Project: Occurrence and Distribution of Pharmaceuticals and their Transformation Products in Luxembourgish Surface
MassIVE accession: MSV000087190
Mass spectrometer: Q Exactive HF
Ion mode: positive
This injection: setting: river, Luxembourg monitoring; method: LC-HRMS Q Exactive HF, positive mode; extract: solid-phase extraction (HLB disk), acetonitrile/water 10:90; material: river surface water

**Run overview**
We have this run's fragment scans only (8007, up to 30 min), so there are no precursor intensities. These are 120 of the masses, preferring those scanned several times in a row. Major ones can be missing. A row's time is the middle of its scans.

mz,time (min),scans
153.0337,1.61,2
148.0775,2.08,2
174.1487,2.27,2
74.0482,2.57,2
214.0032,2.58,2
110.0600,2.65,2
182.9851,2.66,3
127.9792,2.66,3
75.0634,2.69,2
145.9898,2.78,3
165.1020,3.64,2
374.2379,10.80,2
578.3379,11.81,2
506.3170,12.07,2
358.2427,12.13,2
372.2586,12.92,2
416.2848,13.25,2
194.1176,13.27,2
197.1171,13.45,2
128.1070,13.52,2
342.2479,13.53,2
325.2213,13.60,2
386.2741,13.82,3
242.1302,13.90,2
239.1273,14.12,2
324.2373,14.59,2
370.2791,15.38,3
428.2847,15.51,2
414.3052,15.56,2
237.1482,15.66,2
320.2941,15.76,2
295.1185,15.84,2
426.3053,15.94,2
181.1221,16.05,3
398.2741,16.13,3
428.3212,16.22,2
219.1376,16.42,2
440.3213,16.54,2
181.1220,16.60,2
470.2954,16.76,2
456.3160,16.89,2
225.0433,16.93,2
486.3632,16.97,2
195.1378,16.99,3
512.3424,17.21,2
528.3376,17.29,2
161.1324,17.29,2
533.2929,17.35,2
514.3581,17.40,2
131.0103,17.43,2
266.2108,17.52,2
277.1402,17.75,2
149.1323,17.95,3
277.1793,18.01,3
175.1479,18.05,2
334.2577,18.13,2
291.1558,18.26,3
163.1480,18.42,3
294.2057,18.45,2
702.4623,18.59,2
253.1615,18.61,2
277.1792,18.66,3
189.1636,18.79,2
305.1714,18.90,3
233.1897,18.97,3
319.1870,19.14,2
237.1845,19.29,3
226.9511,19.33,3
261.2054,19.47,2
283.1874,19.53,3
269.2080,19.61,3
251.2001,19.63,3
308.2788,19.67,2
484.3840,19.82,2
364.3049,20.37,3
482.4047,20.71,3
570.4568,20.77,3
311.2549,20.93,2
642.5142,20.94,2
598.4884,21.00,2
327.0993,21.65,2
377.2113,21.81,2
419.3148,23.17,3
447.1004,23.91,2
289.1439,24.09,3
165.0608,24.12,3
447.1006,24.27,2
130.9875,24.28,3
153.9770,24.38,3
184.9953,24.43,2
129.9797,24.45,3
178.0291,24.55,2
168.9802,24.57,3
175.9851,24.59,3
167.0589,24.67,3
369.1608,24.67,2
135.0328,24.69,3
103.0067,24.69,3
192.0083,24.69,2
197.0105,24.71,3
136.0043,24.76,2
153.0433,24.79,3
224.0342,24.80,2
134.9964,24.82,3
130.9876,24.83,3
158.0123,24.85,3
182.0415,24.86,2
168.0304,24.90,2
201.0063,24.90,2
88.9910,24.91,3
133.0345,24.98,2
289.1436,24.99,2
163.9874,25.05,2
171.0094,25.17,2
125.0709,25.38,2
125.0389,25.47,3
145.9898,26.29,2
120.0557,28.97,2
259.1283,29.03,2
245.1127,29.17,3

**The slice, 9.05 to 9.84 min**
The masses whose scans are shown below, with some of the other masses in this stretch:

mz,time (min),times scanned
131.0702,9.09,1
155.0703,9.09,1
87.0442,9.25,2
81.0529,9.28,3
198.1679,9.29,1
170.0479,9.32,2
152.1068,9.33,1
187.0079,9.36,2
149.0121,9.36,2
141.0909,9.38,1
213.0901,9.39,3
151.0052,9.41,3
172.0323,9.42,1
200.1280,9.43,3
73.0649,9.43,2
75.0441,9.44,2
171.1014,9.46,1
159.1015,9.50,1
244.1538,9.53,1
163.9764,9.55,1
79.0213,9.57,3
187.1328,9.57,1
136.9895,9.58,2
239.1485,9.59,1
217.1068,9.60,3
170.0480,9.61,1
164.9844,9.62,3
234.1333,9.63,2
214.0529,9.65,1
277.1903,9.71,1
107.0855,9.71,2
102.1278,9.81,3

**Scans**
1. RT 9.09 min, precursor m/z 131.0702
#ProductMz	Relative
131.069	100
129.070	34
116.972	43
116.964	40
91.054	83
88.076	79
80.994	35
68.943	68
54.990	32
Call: Ion formula probably C6H11O3+.

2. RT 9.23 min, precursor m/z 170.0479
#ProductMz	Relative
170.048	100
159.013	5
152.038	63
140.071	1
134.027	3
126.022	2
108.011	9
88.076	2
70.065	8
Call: Ion formula C4H12NO4S+; adduct and structure open. (p = 1.00). Class: Organic sulfonic acids and derivatives.
Peaks:
170.048: C4H12NO4S+ (precursor)
152.038: C4H10NO3S+ (H2O lost)
134.027: C4H8NO2S+ (2 H2O lost)
108.011: C2H6NO2S+ (C2H6O2 lost)
70.065: C4H8N+

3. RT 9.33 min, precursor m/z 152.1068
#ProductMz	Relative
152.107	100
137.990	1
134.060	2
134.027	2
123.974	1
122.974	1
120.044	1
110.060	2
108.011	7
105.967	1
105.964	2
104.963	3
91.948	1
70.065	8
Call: Ion formula C9H14NO+; adduct and structure open.

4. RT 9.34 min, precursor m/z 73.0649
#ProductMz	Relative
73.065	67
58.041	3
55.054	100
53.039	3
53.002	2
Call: Likely formula C4H8O ([M+H]+, ion C4H9O+). (p = 0.95). Class: Organooxygen compounds.
Candidates for C4H8O [M+H]+, with the chance of each:
Butanone, CCC(C)=O (47%)
2-methylpropanal, CC(C)C=O (11%)
something else (42%)
Peaks:
73.065: C4H9O+ (precursor)
55.054: C4H7+ (H2O lost)

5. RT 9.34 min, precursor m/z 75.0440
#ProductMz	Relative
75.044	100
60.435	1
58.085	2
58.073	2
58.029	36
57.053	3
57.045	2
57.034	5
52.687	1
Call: Likely formula C3H6O2 ([M+H]+, ion C3H7O2+).

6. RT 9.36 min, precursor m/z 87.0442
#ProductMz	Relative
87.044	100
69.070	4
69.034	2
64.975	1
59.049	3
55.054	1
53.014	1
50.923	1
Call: Ion formula probably C4H7O2+. A better scan would help confirm this.

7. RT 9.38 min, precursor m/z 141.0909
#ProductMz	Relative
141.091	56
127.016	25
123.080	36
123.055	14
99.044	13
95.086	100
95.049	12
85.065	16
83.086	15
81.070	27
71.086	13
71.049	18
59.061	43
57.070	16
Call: Likely formula C8H12O2 ([M+H]+, ion C8H13O2+). (p = 0.74).
Peaks:
141.091: C8H13O2+ (precursor)
123.080: C8H11O+ (H2O lost)
99.044: C5H7O2+ (C3H6 lost)
95.086: C7H11+ (CH2O2 lost)
95.049: C6H7O+ (C2H6O lost)
85.065: C5H9O+ (C3H4O lost)
83.086: C6H11+ (C2H2O2 lost)
81.070: C6H9+ (C2H4O2 lost)
71.086: C5H11+ (C3H2O2 lost)
71.049: C4H7O+ (C4H6O lost)
57.070: C4H9+ (C4H4O2 lost)

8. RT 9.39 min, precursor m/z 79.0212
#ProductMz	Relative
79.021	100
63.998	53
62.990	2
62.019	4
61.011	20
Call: C2H6OS, seen as [M+H]+; assigned to Dimethyl sulfoxide, C[S+](C)[O-]. (p = 0.90).
Candidates for C2H6OS [M+H]+, with the chance of each:
Dimethyl sulfoxide, C[S+](C)[O-] (90%)
something else (10%)
Peaks:
79.021: C2H7OS+ (precursor)
61.011: C2H5S+ (H2O lost)

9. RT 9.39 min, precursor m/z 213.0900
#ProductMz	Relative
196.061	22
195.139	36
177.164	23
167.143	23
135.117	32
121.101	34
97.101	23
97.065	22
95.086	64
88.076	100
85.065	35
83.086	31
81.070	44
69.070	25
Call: Small ions: 135.117 C10H15+, 121.101 C9H13+, 95.086 C7H11+, 88.076 C4H10NO+, 83.086 C6H11+, 81.070 C6H9+, 69.070 C5H9+. No formula scored well. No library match.

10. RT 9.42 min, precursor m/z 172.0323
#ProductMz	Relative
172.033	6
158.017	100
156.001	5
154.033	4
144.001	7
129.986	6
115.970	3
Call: Reads as metal adduct ion. (p = 0.56)

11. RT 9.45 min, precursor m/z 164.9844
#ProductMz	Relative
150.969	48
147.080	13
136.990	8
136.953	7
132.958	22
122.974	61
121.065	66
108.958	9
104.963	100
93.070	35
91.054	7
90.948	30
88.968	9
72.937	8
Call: Likely iron adduct ion: FeC3H9O4+. (p = 0.97)

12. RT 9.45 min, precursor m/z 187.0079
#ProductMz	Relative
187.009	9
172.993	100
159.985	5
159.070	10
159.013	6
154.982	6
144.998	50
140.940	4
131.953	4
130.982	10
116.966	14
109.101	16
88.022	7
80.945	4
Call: Precursor loses C2H2O to 144.998. No formula scored well. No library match.

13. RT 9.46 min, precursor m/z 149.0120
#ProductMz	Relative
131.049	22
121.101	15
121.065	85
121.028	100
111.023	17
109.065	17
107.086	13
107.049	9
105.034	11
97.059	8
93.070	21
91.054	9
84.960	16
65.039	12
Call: No formula scored well. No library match.

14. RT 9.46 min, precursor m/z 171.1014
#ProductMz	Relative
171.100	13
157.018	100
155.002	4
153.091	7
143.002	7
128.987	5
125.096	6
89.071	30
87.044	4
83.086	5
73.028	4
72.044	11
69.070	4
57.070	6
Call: Ion formula probably C9H15O3+. This ion alone may not settle the call.

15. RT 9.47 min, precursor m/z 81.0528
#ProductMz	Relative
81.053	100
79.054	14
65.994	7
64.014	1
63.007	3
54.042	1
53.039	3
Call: Ion formula probably C5H6N+. The selected precursor is its M+1 isotope peak.

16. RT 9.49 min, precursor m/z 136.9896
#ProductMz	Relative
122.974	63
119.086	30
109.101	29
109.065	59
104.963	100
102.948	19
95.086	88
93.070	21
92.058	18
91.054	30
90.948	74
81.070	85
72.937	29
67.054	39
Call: Likely iron adduct ion: FeC2H9O3+. (p = 0.97)

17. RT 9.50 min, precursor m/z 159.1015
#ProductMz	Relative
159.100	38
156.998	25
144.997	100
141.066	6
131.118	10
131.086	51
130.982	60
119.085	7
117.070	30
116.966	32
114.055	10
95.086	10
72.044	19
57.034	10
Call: Ion formula probably C8H15O3+. This ion alone may not settle the call.

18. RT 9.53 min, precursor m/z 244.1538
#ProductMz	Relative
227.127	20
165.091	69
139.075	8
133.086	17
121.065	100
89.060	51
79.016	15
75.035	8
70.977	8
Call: Tentatively 2-[2-(2-phenoxyethoxy)ethoxy]ethanol, OCCOCCOCCOc1ccccc1 (C12H18O4, [M+NH4]+). (p = 0.63). Class: Phenol ethers.
Candidates for C12H18O4 [M+NH4]+, with the chance of each:
2-[2-(2-phenoxyethoxy)ethoxy]ethanol, OCCOCCOCCOc1ccccc1 (63%)
something else (37%)
Peaks:
227.127: C12H19O4+ (NH3 lost)
165.091: C10H13O2+
139.075: C8H11O2+
133.086: C6H13O3+
121.065: C8H9O+
89.060: C4H9O2+

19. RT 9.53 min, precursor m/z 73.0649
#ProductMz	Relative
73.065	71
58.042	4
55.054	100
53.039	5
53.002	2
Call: Likely formula C4H8O ([M+H]+, ion C4H9O+). (p = 0.95). Class: Organooxygen compounds.
Candidates for C4H8O [M+H]+, with the chance of each:
Butanone, CCC(C)=O (47%)
2-methylpropanal, CC(C)C=O (11%)
something else (42%)
Peaks:
73.065: C4H9O+ (precursor)
55.054: C4H7+ (H2O lost)

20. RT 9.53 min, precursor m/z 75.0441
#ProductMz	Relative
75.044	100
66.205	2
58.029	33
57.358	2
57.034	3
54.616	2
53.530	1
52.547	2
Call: Likely formula C3H6O2 ([M+H]+, ion C3H7O2+).

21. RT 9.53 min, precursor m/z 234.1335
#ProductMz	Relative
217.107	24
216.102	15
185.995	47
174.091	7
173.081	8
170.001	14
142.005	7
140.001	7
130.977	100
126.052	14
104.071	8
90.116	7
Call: Ion formula probably C10H20NO5+. This ion alone may not settle the call.

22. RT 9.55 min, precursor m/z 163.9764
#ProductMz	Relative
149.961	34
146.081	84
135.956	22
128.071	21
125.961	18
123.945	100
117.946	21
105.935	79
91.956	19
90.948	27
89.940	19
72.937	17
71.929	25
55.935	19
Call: Reads as inorganic or metal-containing ion. (p = 0.80)

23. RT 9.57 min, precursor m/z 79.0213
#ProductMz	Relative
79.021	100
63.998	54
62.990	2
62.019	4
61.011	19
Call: C2H6OS, seen as [M+H]+; assigned to Dimethyl sulfoxide, C[S+](C)[O-]. (p = 0.90).
Candidates for C2H6OS [M+H]+, with the chance of each:
Dimethyl sulfoxide, C[S+](C)[O-] (90%)
something else (10%)
Peaks:
79.021: C2H7OS+ (precursor)
61.011: C2H5S+ (H2O lost)

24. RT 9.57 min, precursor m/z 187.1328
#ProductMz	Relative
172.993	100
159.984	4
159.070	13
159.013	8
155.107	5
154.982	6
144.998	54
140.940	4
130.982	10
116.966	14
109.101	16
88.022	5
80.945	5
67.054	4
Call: Ion formula probably C10H19O3+. The call may need more than this one scan. Some main peaks are unassigned, so the spectrum may be mixed.

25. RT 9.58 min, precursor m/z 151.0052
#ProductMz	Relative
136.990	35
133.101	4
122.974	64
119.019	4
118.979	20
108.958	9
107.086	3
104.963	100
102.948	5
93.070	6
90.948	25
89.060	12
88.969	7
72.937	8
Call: Reads as inorganic or metal-containing ion. (p = 0.80)

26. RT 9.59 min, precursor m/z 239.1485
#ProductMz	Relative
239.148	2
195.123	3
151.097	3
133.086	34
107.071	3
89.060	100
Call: Likely pentaethylene glycol, OCCOCCOCCOCCOCCO (C10H22O6, [M+H]+). (p = 0.90).
Candidates for C10H22O6 [M+H]+, with the chance of each:
pentaethylene glycol, OCCOCCOCCOCCOCCO (90%)
something else (10%)
Peaks:
239.148: C10H23O6+ (precursor)
133.086: C6H13O3+
89.060: C4H9O2+

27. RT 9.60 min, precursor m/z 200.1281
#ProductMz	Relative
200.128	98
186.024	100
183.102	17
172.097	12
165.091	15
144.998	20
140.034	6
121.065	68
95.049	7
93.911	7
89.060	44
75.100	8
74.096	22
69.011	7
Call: Ion formula C10H18NO3+; adduct and structure open. (p = 0.99). Class: Phenol ethers.
Peaks:
200.128: C10H18NO3+ (precursor)
183.102: C10H15O3+ (NH3 lost)
172.097: C8H14NO3+ (C2H4 lost)
165.091: C10H13O2+ (H2O + NH3 lost)
121.065: C8H9O+
95.049: C6H7O+
89.060: C4H9O2+

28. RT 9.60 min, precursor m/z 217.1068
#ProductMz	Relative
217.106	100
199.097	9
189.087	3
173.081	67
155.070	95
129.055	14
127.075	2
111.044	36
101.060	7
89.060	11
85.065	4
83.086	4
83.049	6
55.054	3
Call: [M+H]+ of C10H16O5; a weak lead is Lactone G (AA-DEG), O=C1CCCCC(=O)OCCOCCO1 or something close to it. (p = 0.62).
Candidates for C10H16O5 [M+H]+, with the chance of each:
Lactone G (AA-DEG), O=C1CCCCC(=O)OCCOCCO1 (47%)
something else (53%)
Peaks:
217.106: C10H17O5+ (precursor)
199.097: C10H15O4+ (H2O lost)
173.081: C8H13O4+ (C2H4O lost)
155.070: C8H11O3+ (C2H6O2 lost)
129.055: C6H9O3+ (C4H8O2 lost)
111.044: C6H7O2+
101.060: C5H9O2+
89.060: C4H9O2+
85.065: C5H9O+
83.086: C6H11+
83.049: C5H7O+

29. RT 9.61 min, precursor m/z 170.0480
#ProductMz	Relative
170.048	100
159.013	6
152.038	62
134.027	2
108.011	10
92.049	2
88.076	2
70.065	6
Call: Tentatively 2-(2-hydroxyethylamino)ethanesulfonic acid, O=S(=O)(O)CCNCCO (C4H11NO4S, [M+H]+). (p = 0.58). Class: Organic sulfonic acids and derivatives.
Candidates for C4H11NO4S [M+H]+, with the chance of each:
2-(2-hydroxyethylamino)ethanesulfonic acid, O=S(=O)(O)CCNCCO (58%)
something else (42%)
Peaks:
170.048: C4H12NO4S+ (precursor)
152.038: C4H10NO3S+ (H2O lost)
108.011: C2H6NO2S+ (C2H6O2 lost)
70.065: C4H8N+

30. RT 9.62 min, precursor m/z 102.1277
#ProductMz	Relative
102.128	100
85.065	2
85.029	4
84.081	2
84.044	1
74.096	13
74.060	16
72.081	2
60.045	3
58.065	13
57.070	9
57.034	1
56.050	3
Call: Ion formula C6H16N+; adduct and structure open. (p = 1.00). Class: Organonitrogen compounds.
Peaks:
102.128: C6H16N+ (precursor)
74.096: C4H12N+ (C2H4 lost)
72.081: C4H10N+ (C2H6 lost)
58.065: C3H8N+ (C3H8 lost)
57.070: C4H9+ (C2H7N lost)

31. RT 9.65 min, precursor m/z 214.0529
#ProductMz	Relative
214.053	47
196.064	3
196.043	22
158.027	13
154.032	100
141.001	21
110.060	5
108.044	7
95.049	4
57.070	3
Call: Tentatively N-(4-hydroxy-3-methylsulfinylphenyl)acetamide, CC(=O)Nc1ccc(O)c(S(C)=O)c1 (C9H11NO3S, [M+H]+). (p = 0.64).
Candidates for C9H11NO3S [M+H]+, with the chance of each:
N-(4-hydroxy-3-methylsulfinylphenyl)acetamide, CC(=O)Nc1ccc(O)c(S(C)=O)c1 (64%)
something else (36%)
Peaks:
214.053: C9H12NO3S+ (precursor)
196.043: C9H10NO2S+ (H2O lost)
158.027: C6H8NO2S+ (C3H4O lost)
154.032: C7H8NOS+ (C2H4O2 lost)
141.001: C6H5O2S+ (C3H7NO lost)
110.060: C6H8NO+
108.044: C6H6NO+
95.049: C6H7O+

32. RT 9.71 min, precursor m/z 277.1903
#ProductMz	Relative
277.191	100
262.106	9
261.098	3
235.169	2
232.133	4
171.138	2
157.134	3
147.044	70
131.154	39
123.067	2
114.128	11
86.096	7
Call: Likely formula C16H24N2O2 ([M+H]+, ion C16H25N2O2+). (p = 0.70).
Candidates for C16H24N2O2 [M+H]+, with the chance of each:
CN(C)CCCCN(C)C(=O)C=Cc1ccc(O)cc1 (35%)
something else (65%)
Peaks:
277.191: C16H25N2O2+ (precursor)
232.133: C14H18NO2+ (C2H7N lost)
157.134: C8H17N2O+
147.044: C9H7O2+
131.154: C7H19N2+
114.128: C7H16N+
86.096: C5H12N+

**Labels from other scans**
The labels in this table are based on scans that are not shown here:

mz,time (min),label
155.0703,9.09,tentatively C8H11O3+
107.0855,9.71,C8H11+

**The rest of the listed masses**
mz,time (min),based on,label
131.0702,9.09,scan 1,tentatively C6H11O3+
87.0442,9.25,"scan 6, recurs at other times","tentatively C4H7O2+ (perhaps background, or a peak's tail)"
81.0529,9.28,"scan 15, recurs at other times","perhaps an isotope peak of C5H6N+ (perhaps background, or a peak's tail)"
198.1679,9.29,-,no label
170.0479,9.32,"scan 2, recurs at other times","C4H12NO4S+ (perhaps background, or a peak's tail)"
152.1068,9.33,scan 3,probably C9H14NO+
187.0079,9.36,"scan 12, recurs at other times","no label (perhaps background, or a peak's tail)"
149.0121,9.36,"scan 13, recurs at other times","no label (perhaps background, or a peak's tail)"
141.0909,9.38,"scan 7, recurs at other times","probably C8H12O2 [M+H]+ (perhaps background, or a peak's tail)"
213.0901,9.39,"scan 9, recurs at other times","no label (perhaps background, or a peak's tail)"
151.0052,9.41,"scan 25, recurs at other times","probably an inorganic or metal-containing ion (perhaps background, or a peak's tail)"
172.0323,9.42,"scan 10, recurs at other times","probably a metal adduct ion (perhaps background, or a peak's tail)"
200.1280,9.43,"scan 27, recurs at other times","C10H18NO3+ (perhaps background, or a peak's tail)"
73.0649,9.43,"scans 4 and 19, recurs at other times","probably C4H8O [M+H]+ (perhaps background, or a peak's tail)"
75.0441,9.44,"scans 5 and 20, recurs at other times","probably C3H6O2 [M+H]+ (perhaps background, or a peak's tail)"
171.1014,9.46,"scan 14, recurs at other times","tentatively C9H15O3+ (perhaps background, or a peak's tail)"
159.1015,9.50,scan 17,tentatively C8H15O3+
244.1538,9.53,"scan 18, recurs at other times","tentatively 2-[2-(2-phenoxyethoxy)ethoxy]ethanol, C12H18O4 [M+NH4]+, usually a lab contaminant (perhaps background, or a peak's tail)"
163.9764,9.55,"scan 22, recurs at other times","probably an inorganic or metal-containing ion (perhaps background, or a peak's tail)"
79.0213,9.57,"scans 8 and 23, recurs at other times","Dimethyl sulfoxide, C2H6OS [M+H]+, usually a lab contaminant (perhaps background, or a peak's tail)"
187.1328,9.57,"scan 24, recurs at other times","tentatively C10H19O3+ (the spectrum may be mixed) (perhaps background, or a peak's tail)"
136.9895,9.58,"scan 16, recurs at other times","probably an iron adduct ion (perhaps background, or a peak's tail)"
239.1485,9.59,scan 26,"likely pentaethylene glycol, C10H22O6 [M+H]+, usually a lab contaminant"
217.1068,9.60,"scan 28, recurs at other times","tentatively Lactone G (AA-DEG) or an isomer, C10H16O5 [M+H]+, usually a lab contaminant (perhaps background, or a peak's tail)"
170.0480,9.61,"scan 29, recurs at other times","tentatively 2-(2-hydroxyethylamino)ethanesulfonic acid, C4H11NO4S [M+H]+ (perhaps background, or a peak's tail)"
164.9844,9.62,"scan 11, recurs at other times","probably an iron adduct ion (perhaps background, or a peak's tail)"
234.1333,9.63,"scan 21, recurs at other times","tentatively C10H20NO5+ (perhaps background, or a peak's tail)"
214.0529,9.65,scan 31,"tentatively N-(4-hydroxy-3-methylsulfinylphenyl)acetamide, C9H11NO3S [M+H]+"
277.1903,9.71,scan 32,probably C16H24N2O2 [M+H]+
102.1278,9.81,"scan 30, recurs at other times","C6H16N+ (perhaps background, or a peak's tail)"